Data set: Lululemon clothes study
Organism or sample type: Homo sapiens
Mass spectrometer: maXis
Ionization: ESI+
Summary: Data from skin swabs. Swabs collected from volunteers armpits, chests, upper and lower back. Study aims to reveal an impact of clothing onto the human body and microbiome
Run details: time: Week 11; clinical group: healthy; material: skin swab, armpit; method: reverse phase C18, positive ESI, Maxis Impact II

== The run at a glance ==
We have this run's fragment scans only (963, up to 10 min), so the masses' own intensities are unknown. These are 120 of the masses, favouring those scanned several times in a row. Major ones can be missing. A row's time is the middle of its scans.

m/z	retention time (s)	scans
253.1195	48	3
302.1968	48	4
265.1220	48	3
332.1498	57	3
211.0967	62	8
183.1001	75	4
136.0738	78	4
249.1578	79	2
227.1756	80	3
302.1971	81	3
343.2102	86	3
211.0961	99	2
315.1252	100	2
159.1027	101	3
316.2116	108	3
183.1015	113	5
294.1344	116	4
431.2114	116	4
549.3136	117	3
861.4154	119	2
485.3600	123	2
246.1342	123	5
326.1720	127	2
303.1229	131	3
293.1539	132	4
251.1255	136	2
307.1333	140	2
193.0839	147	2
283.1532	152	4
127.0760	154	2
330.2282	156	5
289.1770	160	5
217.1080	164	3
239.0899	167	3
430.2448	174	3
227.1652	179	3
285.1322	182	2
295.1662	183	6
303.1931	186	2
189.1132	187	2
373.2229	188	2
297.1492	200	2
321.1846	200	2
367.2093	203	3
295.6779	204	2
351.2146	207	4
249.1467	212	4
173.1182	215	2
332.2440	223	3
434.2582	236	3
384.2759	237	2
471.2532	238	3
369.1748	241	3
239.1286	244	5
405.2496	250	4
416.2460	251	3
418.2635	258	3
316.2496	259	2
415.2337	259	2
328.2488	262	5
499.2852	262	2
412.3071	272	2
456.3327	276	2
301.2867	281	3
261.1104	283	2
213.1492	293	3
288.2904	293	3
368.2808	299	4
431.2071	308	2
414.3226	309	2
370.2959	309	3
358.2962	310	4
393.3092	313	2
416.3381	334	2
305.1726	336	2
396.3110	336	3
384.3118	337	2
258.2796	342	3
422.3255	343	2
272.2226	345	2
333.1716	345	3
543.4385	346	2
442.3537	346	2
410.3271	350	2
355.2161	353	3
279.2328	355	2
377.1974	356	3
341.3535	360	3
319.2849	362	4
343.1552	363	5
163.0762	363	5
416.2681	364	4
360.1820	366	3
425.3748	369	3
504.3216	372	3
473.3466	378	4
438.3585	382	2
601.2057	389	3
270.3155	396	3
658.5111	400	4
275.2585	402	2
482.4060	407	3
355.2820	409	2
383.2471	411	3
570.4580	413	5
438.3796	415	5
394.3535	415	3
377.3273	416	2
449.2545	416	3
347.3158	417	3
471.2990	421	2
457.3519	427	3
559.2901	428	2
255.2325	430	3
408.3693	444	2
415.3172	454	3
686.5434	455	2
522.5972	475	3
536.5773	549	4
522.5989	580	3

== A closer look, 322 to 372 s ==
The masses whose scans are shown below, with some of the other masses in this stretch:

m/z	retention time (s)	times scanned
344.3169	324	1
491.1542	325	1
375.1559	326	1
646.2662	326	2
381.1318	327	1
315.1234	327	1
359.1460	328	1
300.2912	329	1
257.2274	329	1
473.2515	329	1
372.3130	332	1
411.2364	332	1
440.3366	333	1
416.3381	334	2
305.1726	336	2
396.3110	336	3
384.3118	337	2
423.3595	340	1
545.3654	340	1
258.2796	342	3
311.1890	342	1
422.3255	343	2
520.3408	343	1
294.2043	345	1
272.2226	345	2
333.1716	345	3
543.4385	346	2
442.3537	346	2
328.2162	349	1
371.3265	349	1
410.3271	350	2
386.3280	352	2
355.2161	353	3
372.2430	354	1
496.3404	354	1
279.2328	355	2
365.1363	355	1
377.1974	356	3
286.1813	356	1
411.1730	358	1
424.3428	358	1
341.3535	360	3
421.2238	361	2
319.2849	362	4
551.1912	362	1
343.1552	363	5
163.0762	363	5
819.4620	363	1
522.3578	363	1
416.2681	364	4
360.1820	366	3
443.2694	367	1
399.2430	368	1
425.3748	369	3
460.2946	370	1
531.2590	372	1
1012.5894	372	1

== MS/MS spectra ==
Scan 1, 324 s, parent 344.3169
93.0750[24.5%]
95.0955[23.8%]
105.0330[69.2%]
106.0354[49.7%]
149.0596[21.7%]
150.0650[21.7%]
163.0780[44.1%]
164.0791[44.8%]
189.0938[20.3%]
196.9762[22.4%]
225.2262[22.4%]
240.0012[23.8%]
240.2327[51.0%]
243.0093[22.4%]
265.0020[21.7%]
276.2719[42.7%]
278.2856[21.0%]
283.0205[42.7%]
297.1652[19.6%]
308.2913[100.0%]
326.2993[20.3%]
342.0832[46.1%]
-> Ion formula probably C20H42NO3+. This scan alone may not settle the call. Some main peaks are unassigned, so the spectrum may be mixed.

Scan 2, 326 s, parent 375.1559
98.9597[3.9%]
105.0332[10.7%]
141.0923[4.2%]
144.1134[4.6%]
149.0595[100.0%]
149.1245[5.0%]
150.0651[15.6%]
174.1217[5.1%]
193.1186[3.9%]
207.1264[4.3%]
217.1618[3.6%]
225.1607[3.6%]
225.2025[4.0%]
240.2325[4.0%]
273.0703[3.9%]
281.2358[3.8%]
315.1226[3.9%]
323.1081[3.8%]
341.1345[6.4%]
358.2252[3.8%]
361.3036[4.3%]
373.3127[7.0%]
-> Formula candidates: C22H22F3O2+, score 0.14.

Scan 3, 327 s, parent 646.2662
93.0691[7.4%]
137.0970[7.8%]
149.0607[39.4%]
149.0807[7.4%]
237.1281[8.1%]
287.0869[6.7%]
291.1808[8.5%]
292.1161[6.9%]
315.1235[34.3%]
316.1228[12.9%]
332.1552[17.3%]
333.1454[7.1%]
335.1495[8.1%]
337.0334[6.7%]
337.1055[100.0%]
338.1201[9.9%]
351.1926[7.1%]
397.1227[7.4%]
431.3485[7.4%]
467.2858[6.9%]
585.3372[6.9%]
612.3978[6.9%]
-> Tentatively Diethylene glycol dibenzoate, O=C(OCCOCCOC(=O)c1ccccc1)c1ccccc1 (C18H18O5, [2M+NH4]+). This ion alone may not settle the call. Confidence 0.67.
Peak formulas, by exact mass: 351.1926 C23H27O3+; 337.1055 C20H17O5+; 335.1495 C18H23O6+; 333.1454 C22H21O3+; 332.1552 C11H26NO10+; 316.1228 C10H22NO10+; 315.1235 C18H19O5+; 292.1161 C15H18NO5+; 291.1808 C14H27O6+; 237.1281 C17H17O+; 149.0807 C6H13O4+; 149.0607 C9H9O2+; 137.0970 C9H13O+; 93.0691 C7H9+

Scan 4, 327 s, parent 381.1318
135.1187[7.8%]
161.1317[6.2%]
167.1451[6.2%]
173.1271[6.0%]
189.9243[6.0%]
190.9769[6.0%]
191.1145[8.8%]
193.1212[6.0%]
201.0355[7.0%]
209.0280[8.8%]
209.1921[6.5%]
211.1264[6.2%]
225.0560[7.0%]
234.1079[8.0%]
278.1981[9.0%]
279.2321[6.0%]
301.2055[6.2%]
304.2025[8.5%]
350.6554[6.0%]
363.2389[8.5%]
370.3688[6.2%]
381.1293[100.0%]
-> Ion formula probably C20H22NaO6+. This ion alone may not settle the call.

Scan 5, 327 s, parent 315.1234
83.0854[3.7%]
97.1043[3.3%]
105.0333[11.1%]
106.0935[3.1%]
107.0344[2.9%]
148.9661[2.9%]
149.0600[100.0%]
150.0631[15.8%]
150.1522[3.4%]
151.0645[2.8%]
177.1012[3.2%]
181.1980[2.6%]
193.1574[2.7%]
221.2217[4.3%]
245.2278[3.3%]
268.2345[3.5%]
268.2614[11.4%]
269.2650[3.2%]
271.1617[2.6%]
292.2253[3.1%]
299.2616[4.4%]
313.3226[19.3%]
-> Elutes with scan 3, and together they fit one molecule, C18H18O5, as [2M+NH4]+ there and [M+H]+ here. The ion is then C18H19O5+.
Structure candidates for C18H18O5 [M+H]+, most likely first: Diethylene glycol dibenzoate, O=C(OCCOCCOC(=O)c1ccccc1)c1ccccc1, p=0.40; none of these, p=0.60
Peak formulas, by exact mass: 149.0600 C9H9O2+ (loss of C9H10O3); 105.0333 C7H5O+

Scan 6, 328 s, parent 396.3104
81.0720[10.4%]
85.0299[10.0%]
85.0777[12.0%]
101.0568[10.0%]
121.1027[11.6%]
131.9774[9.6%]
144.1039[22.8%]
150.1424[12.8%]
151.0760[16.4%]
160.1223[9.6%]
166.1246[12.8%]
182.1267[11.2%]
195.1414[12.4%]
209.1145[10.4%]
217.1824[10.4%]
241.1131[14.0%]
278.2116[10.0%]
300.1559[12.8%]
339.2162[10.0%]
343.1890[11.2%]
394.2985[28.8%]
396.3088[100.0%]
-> Ion formula probably C23H42NO4+.

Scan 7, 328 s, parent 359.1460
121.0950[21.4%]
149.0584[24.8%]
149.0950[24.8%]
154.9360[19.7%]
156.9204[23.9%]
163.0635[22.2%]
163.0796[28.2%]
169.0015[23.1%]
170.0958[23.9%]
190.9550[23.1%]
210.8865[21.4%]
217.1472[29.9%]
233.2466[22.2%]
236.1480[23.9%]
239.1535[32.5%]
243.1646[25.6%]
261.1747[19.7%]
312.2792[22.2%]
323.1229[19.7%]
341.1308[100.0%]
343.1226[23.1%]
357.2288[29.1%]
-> Ion formula probably C20H23O6+. This scan alone may not settle the call. Some main peaks are unassigned, so the spectrum may be mixed.

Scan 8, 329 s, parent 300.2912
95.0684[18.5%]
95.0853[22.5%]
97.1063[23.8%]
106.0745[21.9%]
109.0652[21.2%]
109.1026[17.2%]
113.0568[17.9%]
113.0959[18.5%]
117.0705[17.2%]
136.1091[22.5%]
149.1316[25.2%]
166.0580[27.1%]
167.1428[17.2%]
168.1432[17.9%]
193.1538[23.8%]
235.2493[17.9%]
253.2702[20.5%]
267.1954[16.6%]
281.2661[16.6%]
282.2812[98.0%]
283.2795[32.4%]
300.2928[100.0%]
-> Ion formula probably C18H38NO2+.

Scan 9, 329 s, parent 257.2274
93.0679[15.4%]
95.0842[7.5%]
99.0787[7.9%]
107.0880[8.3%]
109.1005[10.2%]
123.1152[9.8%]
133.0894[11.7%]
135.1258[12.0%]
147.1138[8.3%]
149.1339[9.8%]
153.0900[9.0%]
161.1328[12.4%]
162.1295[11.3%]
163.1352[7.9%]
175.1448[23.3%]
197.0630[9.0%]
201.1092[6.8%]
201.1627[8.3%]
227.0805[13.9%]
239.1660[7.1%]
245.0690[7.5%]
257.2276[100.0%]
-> Ion formula probably C19H29+. This scan alone may not settle the call.

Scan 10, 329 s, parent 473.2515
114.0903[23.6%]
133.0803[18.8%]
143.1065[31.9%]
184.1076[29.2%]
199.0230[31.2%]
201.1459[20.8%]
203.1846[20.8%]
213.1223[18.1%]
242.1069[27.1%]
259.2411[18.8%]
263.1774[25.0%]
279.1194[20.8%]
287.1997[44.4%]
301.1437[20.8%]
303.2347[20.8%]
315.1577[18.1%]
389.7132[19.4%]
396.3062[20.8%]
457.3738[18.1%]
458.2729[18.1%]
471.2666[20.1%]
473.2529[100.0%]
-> Ion formula probably C25H38NaO7+. This scan alone may not settle the call.

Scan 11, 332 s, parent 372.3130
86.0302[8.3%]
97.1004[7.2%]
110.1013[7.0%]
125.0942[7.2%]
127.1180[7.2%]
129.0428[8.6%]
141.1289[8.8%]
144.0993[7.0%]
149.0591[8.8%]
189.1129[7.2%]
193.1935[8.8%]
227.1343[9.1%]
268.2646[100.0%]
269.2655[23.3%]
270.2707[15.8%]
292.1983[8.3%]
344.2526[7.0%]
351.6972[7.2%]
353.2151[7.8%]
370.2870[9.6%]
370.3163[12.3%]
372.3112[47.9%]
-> Ion formula probably C21H42NO4+. This scan alone may not settle the call. Confidence 0.73.
Peak formulas, by exact mass: 372.3112 C21H42NO4+ (precursor); 268.2646 C17H34NO+ (loss of C4H8O3); 193.1935 C14H25+ (loss of C7H17NO4); 189.1129 C9H17O4+ (loss of C12H25N); 149.0591 C9H9O2+; 141.1289 C9H17O+; 97.1004 C7H13+

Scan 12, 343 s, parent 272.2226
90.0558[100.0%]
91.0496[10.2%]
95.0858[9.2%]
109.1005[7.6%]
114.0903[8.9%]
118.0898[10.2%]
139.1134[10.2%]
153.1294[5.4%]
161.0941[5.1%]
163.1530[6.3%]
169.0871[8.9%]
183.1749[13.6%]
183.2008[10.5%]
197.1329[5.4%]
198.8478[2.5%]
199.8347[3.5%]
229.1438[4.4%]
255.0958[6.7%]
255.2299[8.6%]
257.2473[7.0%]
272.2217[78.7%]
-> Likely formula C15H29NO3 ([M+H]+, ion C15H30NO3+). Confidence 0.92. Class: Carboxylic acids and derivatives.
Peak formulas, by exact mass: 272.2217 C15H30NO3+ (precursor); 183.1749 C12H23O+ (loss of C3H7NO2); 153.1294 C10H17O+ (loss of C5H13NO2); 139.1134 C9H15O+ (loss of C6H15NO2); 114.0903 C6H12NO+ (loss of C9H18O2); 109.1005 C8H13+ (loss of C7H17NO3); 95.0858 C7H11+ (loss of C8H19NO3); 90.0558 C3H8NO2+ (loss of C12H22O)

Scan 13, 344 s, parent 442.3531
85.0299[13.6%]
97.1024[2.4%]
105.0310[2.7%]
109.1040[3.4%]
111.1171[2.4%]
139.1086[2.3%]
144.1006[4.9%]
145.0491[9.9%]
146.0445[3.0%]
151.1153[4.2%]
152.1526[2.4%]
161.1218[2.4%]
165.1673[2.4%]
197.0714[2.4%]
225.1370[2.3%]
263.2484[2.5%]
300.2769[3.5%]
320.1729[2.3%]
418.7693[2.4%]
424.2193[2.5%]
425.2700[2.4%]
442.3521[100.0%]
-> Fragments are those of a acylcarnitine. Mass fits CAR 18:1;O, C25H47NO5, as [M+H]+. The places of the oxygens and of any double bond are not determined.
Peak formulas, by exact mass: 442.3521 C25H48NO5+ (precursor); 146.0445 C5H8NO4+; 145.0491 C6H9O4+; 144.1006 C7H14NO2+; 111.1171 C8H15+; 97.1024 C7H13+; 85.0299 C4H5O2+

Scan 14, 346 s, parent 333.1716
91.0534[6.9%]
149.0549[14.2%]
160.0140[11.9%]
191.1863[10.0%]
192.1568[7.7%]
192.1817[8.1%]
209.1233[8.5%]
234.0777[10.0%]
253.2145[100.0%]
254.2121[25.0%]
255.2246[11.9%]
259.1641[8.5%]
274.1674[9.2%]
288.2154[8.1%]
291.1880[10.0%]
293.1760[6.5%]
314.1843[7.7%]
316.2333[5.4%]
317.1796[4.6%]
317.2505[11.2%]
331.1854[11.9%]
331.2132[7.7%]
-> Tentatively C12-ae1s (tentative), CCCCCCCCCCCCOCCOS(=O)(=O)O or a related isomer (C14H30O5S, [M+Na]+). This scan alone may not settle the call. Confidence 0.59.
Peak formulas, by exact mass: 293.1760 C14H29O4S+ (loss of HNaO); 253.2145 C14H30NaO2+ (loss of SO3)

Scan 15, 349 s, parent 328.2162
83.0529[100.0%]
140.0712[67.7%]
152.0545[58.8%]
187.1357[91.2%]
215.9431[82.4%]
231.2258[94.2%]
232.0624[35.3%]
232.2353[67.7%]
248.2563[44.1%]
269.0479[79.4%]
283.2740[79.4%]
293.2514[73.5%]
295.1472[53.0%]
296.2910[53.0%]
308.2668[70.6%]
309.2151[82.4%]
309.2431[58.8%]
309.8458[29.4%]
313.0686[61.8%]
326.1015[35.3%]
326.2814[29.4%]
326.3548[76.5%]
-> Appears at about the same time as scan 14, and together they fit one molecule, C14H30O5S, as [M+Na]+ there and [M+NH4]+ here. That would make the ion C14H34NO5S+.

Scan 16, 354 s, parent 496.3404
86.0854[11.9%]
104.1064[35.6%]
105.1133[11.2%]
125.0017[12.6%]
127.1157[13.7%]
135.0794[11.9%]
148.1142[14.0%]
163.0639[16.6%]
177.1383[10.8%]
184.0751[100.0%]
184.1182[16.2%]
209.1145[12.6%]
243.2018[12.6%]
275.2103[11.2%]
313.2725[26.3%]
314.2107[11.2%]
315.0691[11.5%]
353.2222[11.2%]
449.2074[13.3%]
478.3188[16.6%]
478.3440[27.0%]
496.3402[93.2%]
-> Level 3: LPC 16:0 | C24H50NO7P | [M+H]+. Branching and the place of the chain on the backbone are not determined.
Peak formulas, by exact mass: 496.3402 C24H51NO7P+ (precursor); 314.2107 C13H33NO5P+ (loss of C11H18O2); 313.2725 C19H37O3+ (loss of C5H14NO4P); 135.0794 C9H11O+; 125.0017 C2H6O4P+; 104.1064 C5H14NO+

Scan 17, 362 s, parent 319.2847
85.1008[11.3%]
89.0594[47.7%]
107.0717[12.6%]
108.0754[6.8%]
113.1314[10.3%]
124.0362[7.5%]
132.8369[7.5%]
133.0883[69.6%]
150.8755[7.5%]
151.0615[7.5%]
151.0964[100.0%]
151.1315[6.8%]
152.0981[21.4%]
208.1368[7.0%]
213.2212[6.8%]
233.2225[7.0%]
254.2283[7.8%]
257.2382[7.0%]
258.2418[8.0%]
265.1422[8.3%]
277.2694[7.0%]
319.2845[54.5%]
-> Likely formula C18H38O4 ([M+H]+, ion C18H39O4+). This scan alone may not settle the call. Confidence 0.77.
Structure candidates for C18H38O4 [M+H]+, most likely first: Triethylene Glycol Monododecyl Ether, CCCCCCCCCCCCOCCOCCOCCO, p=0.17; none of these, p=0.83
Peak formulas, by exact mass: 319.2845 C18H39O4+ (precursor); 213.2212 C14H29O+ (loss of C4H10O3); 151.0964 C6H15O4+ (loss of C12H24); 113.1314 C8H17+; 107.0717 C4H11O3+; 85.1008 C6H13+

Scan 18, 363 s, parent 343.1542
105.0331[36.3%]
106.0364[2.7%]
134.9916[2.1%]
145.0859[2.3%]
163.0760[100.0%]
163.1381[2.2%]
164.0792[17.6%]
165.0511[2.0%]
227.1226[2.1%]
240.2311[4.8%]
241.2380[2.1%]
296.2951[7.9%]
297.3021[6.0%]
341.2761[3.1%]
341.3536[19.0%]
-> Tentatively Di(propylene glycol) dibenzoate, CC(COCC(C)OC(=O)c1ccccc1)OC(=O)c1ccccc1 or a related isomer (C20H22O5, [M+H]+). This scan alone may not settle the call. Confidence 0.69.
Structure candidates for C20H22O5 [M+H]+, most likely first: Di(propylene glycol) dibenzoate, CC(COCC(C)OC(=O)c1ccccc1)OC(=O)c1ccccc1, p=0.29; 2-(2-benzoyloxypropoxy)propyl benzoate, CC(COC(=O)c1ccccc1)OCC(C)OC(=O)c1ccccc1, p=0.17; 3-(3-benzoyloxypropoxy)propyl benzoate, O=C(OCCCOCCCOC(=O)c1ccccc1)c1ccccc1, p=0.07; 3-(2-benzoyloxypropoxy)propyl benzoate, CC(COCCCOC(=O)c1ccccc1)OC(=O)c1ccccc1, p=0.05; none of these, p=0.42
Peak formulas, by exact mass: 163.0760 C10H11O2+ (loss of C10H12O3); 105.0331 C7H5O+

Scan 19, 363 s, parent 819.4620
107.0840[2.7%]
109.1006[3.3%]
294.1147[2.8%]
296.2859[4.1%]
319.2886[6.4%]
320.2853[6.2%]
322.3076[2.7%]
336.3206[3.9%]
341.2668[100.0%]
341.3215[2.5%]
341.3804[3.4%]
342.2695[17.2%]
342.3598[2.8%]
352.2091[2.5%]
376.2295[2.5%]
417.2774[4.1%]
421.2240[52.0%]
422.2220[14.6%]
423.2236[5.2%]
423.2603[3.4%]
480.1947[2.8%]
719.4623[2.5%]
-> Ion formula probably C36H76NaO14S2+. Confidence 0.81.

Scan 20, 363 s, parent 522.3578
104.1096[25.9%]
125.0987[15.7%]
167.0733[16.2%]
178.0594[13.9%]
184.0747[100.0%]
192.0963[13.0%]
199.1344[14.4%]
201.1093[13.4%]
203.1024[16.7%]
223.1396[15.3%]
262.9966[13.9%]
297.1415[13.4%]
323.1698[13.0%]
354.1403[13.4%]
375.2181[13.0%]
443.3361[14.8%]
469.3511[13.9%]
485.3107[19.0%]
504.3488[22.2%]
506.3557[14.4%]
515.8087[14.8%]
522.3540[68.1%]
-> The ion is C26H53NO7P+. This scan alone may not settle the call.

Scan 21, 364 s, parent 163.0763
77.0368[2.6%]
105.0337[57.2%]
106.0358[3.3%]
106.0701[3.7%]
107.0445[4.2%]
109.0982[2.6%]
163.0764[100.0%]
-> The ion is C10H11O2+. Possibly formed in the source. Confidence 1.00.
Peak formulas, by exact mass: 163.0764 C10H11O2+ (precursor); 105.0337 C7H5O+ (loss of C3H6O); 77.0368 C6H5+ (loss of C4H6O2)

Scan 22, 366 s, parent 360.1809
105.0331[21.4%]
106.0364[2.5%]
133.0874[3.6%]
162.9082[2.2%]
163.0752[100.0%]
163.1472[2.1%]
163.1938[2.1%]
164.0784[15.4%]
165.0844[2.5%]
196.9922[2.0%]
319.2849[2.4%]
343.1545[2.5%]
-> Comes out with scan 18, and the two masses fit one molecule, C20H22O5, as [M+H]+ there and [M+NH4]+ here. Tentatively Di(propylene glycol) dibenzoate, CC(COCC(C)OC(=O)c1ccccc1)OC(=O)c1ccccc1 (C20H22O5, [M+NH4]+). Confidence 0.61. Class: Benzene and substituted derivatives.
Structure candidates for C20H22O5 [M+NH4]+, most likely first: Di(propylene glycol) dibenzoate, CC(COCC(C)OC(=O)c1ccccc1)OC(=O)c1ccccc1, p=0.61; 2-(2-benzoyloxypropoxy)propyl benzoate, CC(COC(=O)c1ccccc1)OCC(C)OC(=O)c1ccccc1, p=0.14; 2-(1-benzoyloxypropan-2-yloxy)propyl benzoate, CC(COC(=O)c1ccccc1)OC(C)COC(=O)c1ccccc1, p=0.06; 3-(3-benzoyloxypropoxy)propyl benzoate, O=C(OCCCOCCCOC(=O)c1ccccc1)c1ccccc1, p=0.04; none of these, p=0.15
Peak formulas, by exact mass: 163.0752 C10H11O2+ (loss of C10H15NO3); 105.0331 C7H5O+

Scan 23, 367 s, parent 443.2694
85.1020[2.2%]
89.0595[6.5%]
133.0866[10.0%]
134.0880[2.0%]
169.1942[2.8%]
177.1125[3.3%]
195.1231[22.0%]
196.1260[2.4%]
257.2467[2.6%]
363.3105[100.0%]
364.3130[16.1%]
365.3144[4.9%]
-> Likely CCCCCCCCCCCCOCCOCCOCCOCCOS(=O)(=O)O or a close isomer (C20H42O8S, [M+H]+). Confidence 0.75. Class: Organic sulfuric acids and derivatives.
Peak formulas, by exact mass: 363.3105 C20H43O5+ (loss of SO3); 195.1231 C8H19O5+; 133.0866 C6H13O3+; 89.0595 C4H9O2+

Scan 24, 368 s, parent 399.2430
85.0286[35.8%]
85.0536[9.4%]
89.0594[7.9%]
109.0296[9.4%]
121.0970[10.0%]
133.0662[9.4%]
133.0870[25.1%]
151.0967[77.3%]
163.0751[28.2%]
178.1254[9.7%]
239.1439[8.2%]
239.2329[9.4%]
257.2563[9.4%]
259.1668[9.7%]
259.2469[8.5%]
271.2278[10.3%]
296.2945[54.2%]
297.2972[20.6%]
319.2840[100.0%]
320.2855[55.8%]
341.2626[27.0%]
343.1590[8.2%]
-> Likely formula C18H38O7S ([M+H]+, ion C18H39O7S+). Confidence 0.83. Class: Organic sulfuric acids and derivatives. This scan alone may not settle the call.
Structure candidates for C18H38O7S [M+H]+, most likely first: 2-[2-(2-dodecoxyethoxy)ethoxy]ethyl hydrogen sulfate, CCCCCCCCCCCCOCCOCCOCCOS(=O)(=O)O, p=0.45; none of these, p=0.55
Peak formulas, by exact mass: 319.2840 C18H39O4+ (loss of SO3); 271.2278 C16H31O3+; 259.2469 C16H35S+ (loss of C2H4O7); 163.0751 C10H11O2+; 151.0967 C6H15O4+; 133.0870 C6H13O3+; 133.0662 C9H9O+; 109.0296 C6H5O2+; 89.0594 C4H9O2+; 85.0286 C4H5O2+

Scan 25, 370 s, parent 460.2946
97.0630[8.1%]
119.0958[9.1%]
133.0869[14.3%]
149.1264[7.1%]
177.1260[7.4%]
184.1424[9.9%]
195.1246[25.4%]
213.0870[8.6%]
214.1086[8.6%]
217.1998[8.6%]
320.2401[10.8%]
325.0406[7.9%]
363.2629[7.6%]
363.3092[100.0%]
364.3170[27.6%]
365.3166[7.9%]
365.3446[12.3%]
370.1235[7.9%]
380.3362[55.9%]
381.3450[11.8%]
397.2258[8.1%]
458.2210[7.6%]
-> Elutes with scan 23, and the two masses fit one molecule, C20H42O8S, as [M+H]+ there and [M+NH4]+ here. Tentatively CCCCCCCCCCCCOCCOCCOCCOCCOS(=O)(=O)O or a related isomer (C20H42O8S, [M+NH4]+). Confidence 0.59. Class: Organic sulfuric acids and derivatives. This scan alone may not settle the call.
Peak formulas, by exact mass: 397.2258 C18H37O7S+; 363.3092 C20H43O5+ (loss of H3NO3S); 320.2401 C16H34NO5+; 217.1998 C13H29S+; 214.1086 C10H16NO4+; 195.1246 C8H19O5+; 177.1260 C12H17O+; 133.0869 C6H13O3+; 97.0630 C6H9O+

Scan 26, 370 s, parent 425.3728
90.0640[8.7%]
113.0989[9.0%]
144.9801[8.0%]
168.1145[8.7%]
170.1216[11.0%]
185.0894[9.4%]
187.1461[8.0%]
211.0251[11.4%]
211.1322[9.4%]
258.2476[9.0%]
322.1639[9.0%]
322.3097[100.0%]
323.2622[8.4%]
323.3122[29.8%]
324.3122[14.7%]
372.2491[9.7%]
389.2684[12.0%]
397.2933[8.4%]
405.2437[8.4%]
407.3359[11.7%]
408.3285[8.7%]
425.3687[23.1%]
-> Ion formula probably C25H49N2O3+. Confidence 0.53.
Structure candidates for C25H48N2O3 [M+H]+, most likely first: CCCCCCCCC=CCCCCCCCC(=O)NCCC[N+](C)(C)CC(=O)[O-], p=0.45; none of these, p=0.55
Peak formulas, by exact mass: 322.3097 C21H40NO+ (loss of C4H9NO2); 211.1322 C12H19O3+

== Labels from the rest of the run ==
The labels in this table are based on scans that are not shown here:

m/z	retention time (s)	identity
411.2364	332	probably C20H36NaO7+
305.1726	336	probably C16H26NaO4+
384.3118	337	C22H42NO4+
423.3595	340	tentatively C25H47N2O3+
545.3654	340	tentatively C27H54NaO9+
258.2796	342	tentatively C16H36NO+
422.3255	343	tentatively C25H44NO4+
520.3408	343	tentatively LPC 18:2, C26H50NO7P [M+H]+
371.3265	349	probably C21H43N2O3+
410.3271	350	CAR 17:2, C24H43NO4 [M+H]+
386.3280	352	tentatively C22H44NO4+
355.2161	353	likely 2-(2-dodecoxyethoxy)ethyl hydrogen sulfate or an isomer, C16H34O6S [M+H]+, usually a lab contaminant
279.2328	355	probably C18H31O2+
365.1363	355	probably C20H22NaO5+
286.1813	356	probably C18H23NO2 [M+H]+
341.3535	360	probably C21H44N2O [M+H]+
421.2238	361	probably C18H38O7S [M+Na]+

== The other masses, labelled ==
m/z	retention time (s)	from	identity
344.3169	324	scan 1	tentatively C20H42NO3+ (the spectrum may be mixed)
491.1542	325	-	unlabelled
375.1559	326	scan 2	unlabelled
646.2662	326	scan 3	tentatively Diethylene glycol dibenzoate, C18H18O5 [2M+NH4]+, usually a lab contaminant
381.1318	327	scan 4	tentatively C20H22NaO6+
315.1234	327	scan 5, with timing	probably [M+H]+ of the molecule that gives 646.2662 (tentatively Diethylene glycol dibenzoate), usually a lab contaminant
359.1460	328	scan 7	tentatively C20H23O6+ (the spectrum may be mixed)
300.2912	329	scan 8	tentatively C18H38NO2+
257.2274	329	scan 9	tentatively C19H29+
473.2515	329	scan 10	tentatively C25H38NaO7+
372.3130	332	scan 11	tentatively C21H42NO4+
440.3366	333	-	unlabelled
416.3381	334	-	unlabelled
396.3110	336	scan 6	tentatively C23H42NO4+
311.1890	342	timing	probably [M+H]+ of the molecule that gives 333.1716 (tentatively C12-ae1s (tentative) or an isomer), usually a lab contaminant
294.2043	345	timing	probably [M+Na]+ of the molecule that gives 272.2226 (C15H29NO3)
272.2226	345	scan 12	probably C15H29NO3 [M+H]+
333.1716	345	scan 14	tentatively C12-ae1s (tentative) or an isomer, C14H30O5S [M+Na]+, usually a lab contaminant
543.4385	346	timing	probably [2M+H]+ of the molecule that gives 272.2226 (C15H29NO3)
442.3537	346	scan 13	CAR 18:1;O, C25H47NO5 [M+H]+
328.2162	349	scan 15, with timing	probably [M+NH4]+ of the molecule that gives 333.1716 (tentatively C12-ae1s (tentative) or an isomer), usually a lab contaminant
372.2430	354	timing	probably [M+NH4]+ of the molecule that gives 355.2161 (likely 2-(2-dodecoxyethoxy)ethyl hydrogen sulfate or an isomer), usually a lab contaminant
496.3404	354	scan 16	LPC 16:0, C24H50NO7P [M+H]+
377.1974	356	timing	probably [M+Na]+ of the molecule that gives 355.2161 (likely 2-(2-dodecoxyethoxy)ethyl hydrogen sulfate or an isomer), usually a lab contaminant
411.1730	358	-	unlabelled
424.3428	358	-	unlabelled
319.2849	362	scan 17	probably C18H38O4 [M+H]+
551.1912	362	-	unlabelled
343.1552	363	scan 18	tentatively Di(propylene glycol) dibenzoate or an isomer, C20H22O5 [M+H]+, usually a lab contaminant
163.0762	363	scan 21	C10H11O2+
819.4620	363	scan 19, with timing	probably [2M+Na]+ of the molecule that gives 421.2238 (C18H38O7S)
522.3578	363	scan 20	probably C26H53NO7P+
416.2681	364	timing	probably [M+NH4]+ of the molecule that gives 399.2430 (C18H38O7S), in a PEG-type series, so probably a contaminant
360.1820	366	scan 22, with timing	probably [M+NH4]+ of the molecule that gives 343.1552 (tentatively Di(propylene glycol) dibenzoate or an isomer), usually a lab contaminant
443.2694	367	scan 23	likely CCCCCCCCCCCCOCCOCCOCCOCCOS(=O)(=O)O or an isomer, C20H42O8S [M+H]+, usually a lab contaminant
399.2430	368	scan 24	probably C18H38O7S [M+H]+, in a PEG-type series, so probably a contaminant
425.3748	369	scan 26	tentatively C25H49N2O3+
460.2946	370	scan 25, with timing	probably [M+NH4]+ of the molecule that gives 443.2694 (likely CCCCCCCCCCCCOCCOCCOCCOCCOS(=O)(=O)O or an isomer), usually a lab contaminant
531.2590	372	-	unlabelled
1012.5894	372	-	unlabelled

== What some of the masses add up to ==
- At 326 s, 2 masses probably come from one molecule, tentatively Diethylene glycol dibenzoate (C18H18O5), usually a lab contaminant: 646.2662 [2M+NH4]+ and 315.1234 [M+H]+.
- At 345 s, 3 masses probably come from one molecule, C15H29NO3: 272.2226 [M+H]+, 294.2043 [M+Na]+ and 543.4385 [2M+H]+.
- At 345 s, 3 masses probably come from one molecule, tentatively C12-ae1s (tentative) or an isomer (C14H30O5S), usually a lab contaminant: 333.1716 [M+Na]+, 311.1890 [M+H]+ and 328.2162 [M+NH4]+.
- At 353 s, 3 masses probably come from one molecule, likely 2-(2-dodecoxyethoxy)ethyl hydrogen sulfate or an isomer (C16H34O6S), usually a lab contaminant: 355.2161 [M+H]+, 377.1974 [M+Na]+ and 372.2430 [M+NH4]+.
- At 361 s, 2 masses probably come from one molecule, C18H38O7S: 421.2238 [M+Na]+ and 819.4620 [2M+Na]+.
- At 363 s, 2 masses probably come from one molecule, tentatively Di(propylene glycol) dibenzoate or an isomer (C20H22O5), usually a lab contaminant: 343.1552 [M+H]+ and 360.1820 [M+NH4]+.
- At 367 s, 2 masses probably come from one molecule, likely CCCCCCCCCCCCOCCOCCOCCOCCOS(=O)(=O)O or an isomer (C20H42O8S), usually a lab contaminant: 443.2694 [M+H]+ and 460.2946 [M+NH4]+.
- At 368 s, 2 masses probably come from one molecule, C18H38O7S, in a PEG-type series, so probably a contaminant: 399.2430 [M+H]+ and 416.2681 [M+NH4]+.